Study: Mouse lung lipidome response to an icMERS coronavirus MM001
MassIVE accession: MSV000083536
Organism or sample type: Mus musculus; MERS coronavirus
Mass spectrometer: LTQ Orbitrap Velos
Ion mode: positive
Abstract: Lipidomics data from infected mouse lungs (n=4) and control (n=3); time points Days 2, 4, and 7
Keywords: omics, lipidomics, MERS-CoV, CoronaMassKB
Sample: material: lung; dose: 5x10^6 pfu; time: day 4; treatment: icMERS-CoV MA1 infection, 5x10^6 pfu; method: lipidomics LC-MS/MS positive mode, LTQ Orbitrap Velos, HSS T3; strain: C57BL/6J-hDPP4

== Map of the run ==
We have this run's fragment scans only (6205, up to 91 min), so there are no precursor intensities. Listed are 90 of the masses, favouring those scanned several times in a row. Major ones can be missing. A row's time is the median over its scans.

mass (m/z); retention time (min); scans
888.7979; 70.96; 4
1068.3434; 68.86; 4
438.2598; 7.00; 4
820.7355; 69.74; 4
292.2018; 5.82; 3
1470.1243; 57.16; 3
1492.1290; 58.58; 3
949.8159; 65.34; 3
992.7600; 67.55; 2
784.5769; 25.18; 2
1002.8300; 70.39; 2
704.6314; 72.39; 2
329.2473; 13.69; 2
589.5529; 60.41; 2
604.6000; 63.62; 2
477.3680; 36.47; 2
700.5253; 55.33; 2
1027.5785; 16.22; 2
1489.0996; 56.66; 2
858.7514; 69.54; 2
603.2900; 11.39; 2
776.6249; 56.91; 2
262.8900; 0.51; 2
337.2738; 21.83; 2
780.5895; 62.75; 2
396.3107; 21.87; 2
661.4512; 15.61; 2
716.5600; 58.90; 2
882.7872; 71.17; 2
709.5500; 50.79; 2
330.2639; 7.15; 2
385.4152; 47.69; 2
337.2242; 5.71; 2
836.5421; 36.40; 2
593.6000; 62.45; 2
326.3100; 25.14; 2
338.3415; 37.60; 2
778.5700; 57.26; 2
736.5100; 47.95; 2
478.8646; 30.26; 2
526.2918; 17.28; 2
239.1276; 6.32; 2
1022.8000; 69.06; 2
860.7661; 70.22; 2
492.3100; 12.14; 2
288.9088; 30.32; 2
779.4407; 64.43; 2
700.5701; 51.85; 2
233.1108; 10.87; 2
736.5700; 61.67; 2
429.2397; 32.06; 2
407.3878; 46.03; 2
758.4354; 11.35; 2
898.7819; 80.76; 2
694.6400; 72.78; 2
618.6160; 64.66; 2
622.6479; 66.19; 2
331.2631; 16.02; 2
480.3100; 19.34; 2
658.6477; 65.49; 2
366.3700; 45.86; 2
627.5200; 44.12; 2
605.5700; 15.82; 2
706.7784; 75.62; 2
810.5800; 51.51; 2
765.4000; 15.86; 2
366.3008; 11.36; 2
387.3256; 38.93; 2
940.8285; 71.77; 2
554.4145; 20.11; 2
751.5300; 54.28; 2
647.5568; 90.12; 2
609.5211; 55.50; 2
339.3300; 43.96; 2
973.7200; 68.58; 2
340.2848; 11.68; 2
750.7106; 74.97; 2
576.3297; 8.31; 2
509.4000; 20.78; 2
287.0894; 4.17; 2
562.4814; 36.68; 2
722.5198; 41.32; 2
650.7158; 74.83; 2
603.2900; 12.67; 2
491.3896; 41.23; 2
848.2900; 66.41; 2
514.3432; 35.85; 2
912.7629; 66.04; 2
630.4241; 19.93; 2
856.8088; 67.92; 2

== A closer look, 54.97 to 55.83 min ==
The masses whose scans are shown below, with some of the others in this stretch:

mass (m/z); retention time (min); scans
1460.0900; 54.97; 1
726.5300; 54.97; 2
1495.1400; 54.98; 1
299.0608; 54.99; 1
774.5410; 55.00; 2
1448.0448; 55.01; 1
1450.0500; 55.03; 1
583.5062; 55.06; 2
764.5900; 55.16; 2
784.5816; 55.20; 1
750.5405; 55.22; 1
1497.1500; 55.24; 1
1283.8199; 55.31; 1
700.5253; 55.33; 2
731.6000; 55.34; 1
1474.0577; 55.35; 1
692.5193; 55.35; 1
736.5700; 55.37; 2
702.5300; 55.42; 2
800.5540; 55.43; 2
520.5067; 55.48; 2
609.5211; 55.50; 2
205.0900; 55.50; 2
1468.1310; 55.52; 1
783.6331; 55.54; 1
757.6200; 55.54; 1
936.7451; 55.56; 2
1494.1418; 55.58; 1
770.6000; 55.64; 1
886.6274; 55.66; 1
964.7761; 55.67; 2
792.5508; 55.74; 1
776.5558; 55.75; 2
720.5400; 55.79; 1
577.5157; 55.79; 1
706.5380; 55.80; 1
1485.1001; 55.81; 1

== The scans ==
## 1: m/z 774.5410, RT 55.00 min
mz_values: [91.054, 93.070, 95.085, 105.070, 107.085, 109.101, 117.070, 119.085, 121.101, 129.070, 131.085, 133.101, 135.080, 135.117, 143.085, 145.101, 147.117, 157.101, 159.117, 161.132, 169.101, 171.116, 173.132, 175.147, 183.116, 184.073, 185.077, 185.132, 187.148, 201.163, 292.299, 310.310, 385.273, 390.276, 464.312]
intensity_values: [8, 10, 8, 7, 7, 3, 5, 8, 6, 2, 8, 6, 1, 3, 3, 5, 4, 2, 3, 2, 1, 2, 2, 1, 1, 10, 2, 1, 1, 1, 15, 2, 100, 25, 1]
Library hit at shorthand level: PE O-40:8 | C45H76NO7P | [M+H]+. Sum composition; the individual chains are not resolved.
Fragment ions: m/z 310.310 C20H40NO+ | m/z 292.299 C20H38N+ | m/z 184.073 C5H15NO4P+ | m/z 171.116 C13H15+ | m/z 161.132 C12H17+ | m/z 159.117 C12H15+ | m/z 147.117 C11H15+ | m/z 145.101 C11H13+ | m/z 143.085 C11H11+ | m/z 135.117 C10H15+ | m/z 133.101 C10H13+ | m/z 131.085 C10H11+ | m/z 129.070 C10H9+ | m/z 121.101 C9H13+ | m/z 119.085 C9H11+ | m/z 117.070 C9H9+ | m/z 107.085 C8H11+ | m/z 105.070 C8H9+ | m/z 95.085 C7H11+ | m/z 93.070 C7H9+ | m/z 91.054 C7H7+

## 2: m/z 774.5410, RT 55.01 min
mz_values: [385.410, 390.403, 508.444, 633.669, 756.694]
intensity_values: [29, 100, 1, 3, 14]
The ion is C45H77NO7P+. This scan alone may not settle the call. Much of the strong signal is not assigned to this ion.

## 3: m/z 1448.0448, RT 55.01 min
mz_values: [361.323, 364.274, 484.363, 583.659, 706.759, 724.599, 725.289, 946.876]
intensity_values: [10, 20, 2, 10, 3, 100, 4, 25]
Best ion formula, uncertain: C82H149N2O14P2+. This ion alone may not settle the call. Much of the strong signal is not assigned to this ion.

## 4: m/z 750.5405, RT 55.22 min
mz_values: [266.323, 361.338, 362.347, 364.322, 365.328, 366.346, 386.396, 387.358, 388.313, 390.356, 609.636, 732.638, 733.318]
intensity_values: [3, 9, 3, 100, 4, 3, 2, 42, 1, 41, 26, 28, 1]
The ion is C43H77NO7P+. Estimated probability 0.95. Class: Glycerophospholipids. This scan alone may not settle the call.
Fragment ions: m/z 390.356 C22H48NO4+ | m/z 364.322 C23H42NO2+

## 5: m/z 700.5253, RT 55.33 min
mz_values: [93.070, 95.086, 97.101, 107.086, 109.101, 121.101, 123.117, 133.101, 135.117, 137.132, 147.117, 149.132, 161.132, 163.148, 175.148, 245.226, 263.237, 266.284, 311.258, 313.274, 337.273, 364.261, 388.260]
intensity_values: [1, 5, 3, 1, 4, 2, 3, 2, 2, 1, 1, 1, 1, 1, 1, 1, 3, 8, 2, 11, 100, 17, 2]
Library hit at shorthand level: PE O-34:3 | C39H74NO7P | [M+H]+.
Fragment ions: m/z 388.260 C20H39NO4P+ | m/z 337.273 C21H37O3+ | m/z 313.274 C19H37O3+ | m/z 311.258 C19H35O3+ | m/z 266.284 C18H36N+ | m/z 263.237 C18H31O+ | m/z 245.226 C18H29+ | m/z 175.148 C13H19+ | m/z 163.148 C12H19+ | m/z 161.132 C12H17+ | m/z 149.132 C11H17+ | m/z 147.117 C11H15+ | m/z 137.132 C10H17+ | m/z 135.117 C10H15+ | m/z 133.101 C10H13+ | m/z 123.117 C9H15+ | m/z 121.101 C9H13+ | m/z 109.101 C8H13+ | m/z 107.086 C8H11+ | m/z 97.101 C7H13+ | m/z 95.086 C7H11+ | m/z 93.070 C7H9+

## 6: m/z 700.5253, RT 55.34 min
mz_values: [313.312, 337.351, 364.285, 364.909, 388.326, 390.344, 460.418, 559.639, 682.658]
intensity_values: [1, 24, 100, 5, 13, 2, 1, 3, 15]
Likely the lipid PE 34:1 (C39H76NO8P, [M+H-H2O]+). Estimated probability 0.72.
Fragment ions: m/z 364.285 C22H38NO3+

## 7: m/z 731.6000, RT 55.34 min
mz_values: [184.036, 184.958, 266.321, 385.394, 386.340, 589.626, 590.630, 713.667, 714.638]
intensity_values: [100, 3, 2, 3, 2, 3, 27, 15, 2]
The ion is C41H84N2O6P+. Estimated probability 0.94.
Fragment ions: m/z 184.036 C4H11NO5P+

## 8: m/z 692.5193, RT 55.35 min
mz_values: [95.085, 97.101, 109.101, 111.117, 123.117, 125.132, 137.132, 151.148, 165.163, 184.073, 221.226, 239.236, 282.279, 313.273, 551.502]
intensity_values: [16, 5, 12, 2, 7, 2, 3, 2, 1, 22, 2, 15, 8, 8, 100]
The ion is C37H75NO8P+. Estimated probability 1.00. Class: Glycerophospholipids.
Fragment ions: m/z 551.502 C35H67O4+ | m/z 313.273 C19H37O3+ | m/z 282.279 C18H36NO+ | m/z 239.236 C16H31O+ | m/z 184.073 C5H15NO4P+ | m/z 123.117 C9H15+ | m/z 109.101 C8H13+ | m/z 97.101 C7H13+ | m/z 95.085 C7H11+

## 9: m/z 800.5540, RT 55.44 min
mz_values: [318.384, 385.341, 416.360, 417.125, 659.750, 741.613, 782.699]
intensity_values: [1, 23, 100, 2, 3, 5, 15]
Best ion formula, uncertain: C47H79NO7P+. This scan alone may not settle the call.

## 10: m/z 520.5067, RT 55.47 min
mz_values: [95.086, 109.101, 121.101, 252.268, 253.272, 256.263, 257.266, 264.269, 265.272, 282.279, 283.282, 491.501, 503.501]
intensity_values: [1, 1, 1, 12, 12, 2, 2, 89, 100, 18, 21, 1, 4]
[M+H-H2O]+ of Cer 18:1;O2/16:0, C34H67NO3 (rule-based lipid annotation).
Fragment ions: m/z 282.279 C18H36NO+ | m/z 264.269 C18H34N+ | m/z 252.268 C17H34N+

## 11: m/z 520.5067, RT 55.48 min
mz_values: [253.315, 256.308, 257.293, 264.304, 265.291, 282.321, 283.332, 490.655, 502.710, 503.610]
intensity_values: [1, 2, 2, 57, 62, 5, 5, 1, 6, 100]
The ion is C34H66NO2+. This scan alone may not settle the call. Much of the strong signal is not assigned to this ion.

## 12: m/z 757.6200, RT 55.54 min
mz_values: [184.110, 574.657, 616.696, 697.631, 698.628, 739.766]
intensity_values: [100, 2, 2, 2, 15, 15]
C43H86N2O6P+; most likely C43H85N2O6P as [M+H]+. No structure assigned. Estimated probability 0.73.
Fragment ions: m/z 184.110 C6H19NO3P+

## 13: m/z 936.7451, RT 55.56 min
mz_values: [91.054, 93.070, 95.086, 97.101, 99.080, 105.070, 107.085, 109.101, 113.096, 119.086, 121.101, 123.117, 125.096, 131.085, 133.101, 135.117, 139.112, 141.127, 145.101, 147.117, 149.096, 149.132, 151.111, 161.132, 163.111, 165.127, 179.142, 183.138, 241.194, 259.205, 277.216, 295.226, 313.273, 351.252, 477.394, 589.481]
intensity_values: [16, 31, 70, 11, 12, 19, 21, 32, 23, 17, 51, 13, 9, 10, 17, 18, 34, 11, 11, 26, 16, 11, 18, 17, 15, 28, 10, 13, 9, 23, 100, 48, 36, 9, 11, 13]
Best ion formula, uncertain: C55H102NO10+.
Fragment ions: m/z 589.481 C37H65O5+ | m/z 477.394 C30H53O4+ | m/z 351.252 C21H35O4+ | m/z 313.273 C19H37O3+ | m/z 295.226 C18H31O3+ | m/z 277.216 C18H29O2+ | m/z 259.205 C18H27O+ | m/z 241.194 C18H25+ | m/z 183.138 C11H19O2+ | m/z 179.142 C12H19O+ | m/z 165.127 C11H17O+ | m/z 163.111 C11H15O+ | m/z 161.132 C12H17+ | m/z 151.111 C10H15O+ | m/z 149.132 C11H17+ | m/z 149.096 C10H13O+ | m/z 147.117 C11H15+ | m/z 145.101 C11H13+ | m/z 141.127 C9H17O+ | m/z 139.112 C9H15O+ | m/z 135.117 C10H15+ | m/z 133.101 C10H13+ | m/z 131.085 C10H11+ | m/z 125.096 C8H13O+ | m/z 123.117 C9H15+ | m/z 121.101 C9H13+ | m/z 119.086 C9H11+ | m/z 113.096 C7H13O+ | m/z 109.101 C8H13+ | m/z 107.085 C8H11+ | m/z 105.070 C8H9+ | m/z 99.080 C6H11O+ | m/z 97.101 C7H13+ | m/z 95.086 C7H11+ | m/z 93.070 C7H9+ | m/z 91.054 C7H7+

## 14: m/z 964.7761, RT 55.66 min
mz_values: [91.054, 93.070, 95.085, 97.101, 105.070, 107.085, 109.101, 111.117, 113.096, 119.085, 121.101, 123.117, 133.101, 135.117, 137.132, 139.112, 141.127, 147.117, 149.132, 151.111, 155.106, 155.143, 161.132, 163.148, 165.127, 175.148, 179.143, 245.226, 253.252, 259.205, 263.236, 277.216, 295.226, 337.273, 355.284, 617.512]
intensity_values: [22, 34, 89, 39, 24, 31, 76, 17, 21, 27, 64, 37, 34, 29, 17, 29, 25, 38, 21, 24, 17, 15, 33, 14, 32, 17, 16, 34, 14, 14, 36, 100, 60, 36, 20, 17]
Best ion formula, uncertain: C57H106NO10+.
Fragment ions: m/z 617.512 C39H69O5+ | m/z 355.284 C21H39O4+ | m/z 337.273 C21H37O3+ | m/z 295.226 C18H31O3+ | m/z 277.216 C18H29O2+ | m/z 263.236 C18H31O+ | m/z 259.205 C18H27O+ | m/z 253.252 C17H33O+ | m/z 245.226 C18H29+ | m/z 179.143 C12H19O+ | m/z 175.148 C13H19+ | m/z 165.127 C11H17O+ | m/z 163.148 C12H19+ | m/z 161.132 C12H17+ | m/z 155.143 C10H19O+ | m/z 155.106 C9H15O2+ | m/z 151.111 C10H15O+ | m/z 149.132 C11H17+ | m/z 147.117 C11H15+ | m/z 141.127 C9H17O+ | m/z 139.112 C9H15O+ | m/z 137.132 C10H17+ | m/z 135.117 C10H15+ | m/z 133.101 C10H13+ | m/z 123.117 C9H15+ | m/z 121.101 C9H13+ | m/z 119.085 C9H11+ | m/z 113.096 C7H13O+ | m/z 111.117 C8H15+ | m/z 109.101 C8H13+ | m/z 107.085 C8H11+ | m/z 105.070 C8H9+ | m/z 97.101 C7H13+ | m/z 95.085 C7H11+ | m/z 93.070 C7H9+ | m/z 91.054 C7H7+

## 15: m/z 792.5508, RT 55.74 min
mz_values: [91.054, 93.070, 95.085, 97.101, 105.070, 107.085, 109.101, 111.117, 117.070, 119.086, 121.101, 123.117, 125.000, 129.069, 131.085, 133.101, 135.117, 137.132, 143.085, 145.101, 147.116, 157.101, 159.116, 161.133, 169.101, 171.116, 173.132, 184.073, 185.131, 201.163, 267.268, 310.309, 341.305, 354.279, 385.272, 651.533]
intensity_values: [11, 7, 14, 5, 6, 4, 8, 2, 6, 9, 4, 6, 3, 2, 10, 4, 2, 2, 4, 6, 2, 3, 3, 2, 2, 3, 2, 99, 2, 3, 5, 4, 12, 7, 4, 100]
Precursor ion composition C45H79NO8P+; no structure assigned.
Fragment ions: m/z 341.305 C21H41O3+ | m/z 310.309 C20H40NO+ | m/z 267.268 C18H35O+ | m/z 184.073 C5H15NO4P+ | m/z 145.101 C11H13+ | m/z 131.085 C10H11+ | m/z 123.117 C9H15+ | m/z 119.086 C9H11+ | m/z 117.070 C9H9+ | m/z 109.101 C8H13+ | m/z 105.070 C8H9+ | m/z 97.101 C7H13+ | m/z 95.085 C7H11+ | m/z 93.070 C7H9+ | m/z 91.054 C7H7+

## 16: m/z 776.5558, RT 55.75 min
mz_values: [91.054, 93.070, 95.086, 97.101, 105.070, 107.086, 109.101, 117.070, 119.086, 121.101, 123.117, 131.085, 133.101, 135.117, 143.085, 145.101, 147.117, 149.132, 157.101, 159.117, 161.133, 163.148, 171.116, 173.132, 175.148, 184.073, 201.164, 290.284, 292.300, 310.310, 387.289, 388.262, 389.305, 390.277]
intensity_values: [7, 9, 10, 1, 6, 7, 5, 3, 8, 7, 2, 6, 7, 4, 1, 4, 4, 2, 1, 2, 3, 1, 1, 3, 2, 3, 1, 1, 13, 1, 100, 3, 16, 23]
The ion is C45H79NO7P+. Estimated probability 1.00. Class: Glycerophospholipids.
Fragment ions: m/z 389.305 C25H41O3+ | m/z 387.289 C25H39O3+ | m/z 292.300 C20H38N+ | m/z 135.117 C10H15+ | m/z 133.101 C10H13+ | m/z 131.085 C10H11+ | m/z 121.101 C9H13+ | m/z 119.086 C9H11+ | m/z 109.101 C8H13+ | m/z 107.086 C8H11+ | m/z 105.070 C8H9+ | m/z 95.086 C7H11+ | m/z 93.070 C7H9+ | m/z 91.054 C7H7+

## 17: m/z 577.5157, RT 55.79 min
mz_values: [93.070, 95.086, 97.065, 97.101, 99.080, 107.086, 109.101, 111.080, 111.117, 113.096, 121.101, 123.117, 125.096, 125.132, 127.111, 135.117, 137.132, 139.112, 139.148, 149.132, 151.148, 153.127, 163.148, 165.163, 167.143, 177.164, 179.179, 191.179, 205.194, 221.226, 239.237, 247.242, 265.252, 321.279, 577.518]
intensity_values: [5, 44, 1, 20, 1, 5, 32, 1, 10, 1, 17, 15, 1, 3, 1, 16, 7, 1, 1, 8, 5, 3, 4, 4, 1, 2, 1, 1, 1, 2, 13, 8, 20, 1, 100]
The ion is C37H69O4+. Estimated probability 1.00.
Fragment ions: m/z 577.518 precursor | m/z 265.252 C18H33O+ | m/z 247.242 C18H31+ | m/z 239.237 C16H31O+ | m/z 221.226 C16H29+ | m/z 165.163 C12H21+ | m/z 163.148 C12H19+ | m/z 153.127 C10H17O+ | m/z 151.148 C11H19+ | m/z 149.132 C11H17+ | m/z 137.132 C10H17+ | m/z 135.117 C10H15+ | m/z 125.132 C9H17+ | m/z 123.117 C9H15+ | m/z 121.101 C9H13+ | m/z 111.117 C8H15+ | m/z 109.101 C8H13+ | m/z 107.086 C8H11+ | m/z 97.101 C7H13+ | m/z 95.086 C7H11+ | m/z 93.070 C7H9+

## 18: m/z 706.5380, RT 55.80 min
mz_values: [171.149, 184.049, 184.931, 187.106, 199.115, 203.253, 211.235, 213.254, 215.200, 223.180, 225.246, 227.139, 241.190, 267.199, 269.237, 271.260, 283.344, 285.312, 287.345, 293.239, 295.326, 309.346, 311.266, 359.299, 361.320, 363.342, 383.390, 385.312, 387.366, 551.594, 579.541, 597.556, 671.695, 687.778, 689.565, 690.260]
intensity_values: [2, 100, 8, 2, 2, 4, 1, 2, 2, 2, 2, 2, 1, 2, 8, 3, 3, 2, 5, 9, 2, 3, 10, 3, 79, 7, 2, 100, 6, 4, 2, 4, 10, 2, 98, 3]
Best ion formula, uncertain: C38H77NO8P+. Estimated probability 0.55.
Fragment ions: m/z 385.312 C26H41O2+

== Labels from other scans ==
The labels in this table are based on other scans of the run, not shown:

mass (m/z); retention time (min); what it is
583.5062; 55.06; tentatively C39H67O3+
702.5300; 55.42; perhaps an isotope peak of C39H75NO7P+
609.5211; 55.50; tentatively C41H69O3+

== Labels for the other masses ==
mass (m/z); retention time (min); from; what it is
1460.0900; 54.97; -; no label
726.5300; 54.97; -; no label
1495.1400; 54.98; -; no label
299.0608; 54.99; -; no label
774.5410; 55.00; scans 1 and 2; putatively PE O-40:8, C45H76NO7P [M+H]+
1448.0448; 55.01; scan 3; tentatively C82H149N2O14P2+ (the spectrum may be mixed)
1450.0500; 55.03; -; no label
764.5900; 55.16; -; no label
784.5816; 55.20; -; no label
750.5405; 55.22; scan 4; probably C43H77NO7P+
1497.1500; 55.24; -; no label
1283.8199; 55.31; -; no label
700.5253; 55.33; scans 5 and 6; putatively PE O-34:3, C39H74NO7P [M+H]+
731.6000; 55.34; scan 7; C41H84N2O6P+
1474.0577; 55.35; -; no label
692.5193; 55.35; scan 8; C37H75NO8P+
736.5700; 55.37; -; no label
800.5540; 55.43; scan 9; tentatively C47H79NO7P+
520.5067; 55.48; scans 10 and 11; Cer 18:1;O2/16:0, C34H67NO3 [M+H-H2O]+
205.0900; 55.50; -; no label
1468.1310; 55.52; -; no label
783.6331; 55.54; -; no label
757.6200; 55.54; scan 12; probably C43H85N2O6P [M+H]+
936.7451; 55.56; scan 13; tentatively C55H102NO10+
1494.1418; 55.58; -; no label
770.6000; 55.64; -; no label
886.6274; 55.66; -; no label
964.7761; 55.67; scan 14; tentatively C57H106NO10+
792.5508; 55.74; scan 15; C45H79NO8P+
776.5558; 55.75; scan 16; C45H79NO7P+
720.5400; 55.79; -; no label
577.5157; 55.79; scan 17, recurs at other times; C37H69O4+ (perhaps background, or a peak's tail)
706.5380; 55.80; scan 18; tentatively C38H77NO8P+
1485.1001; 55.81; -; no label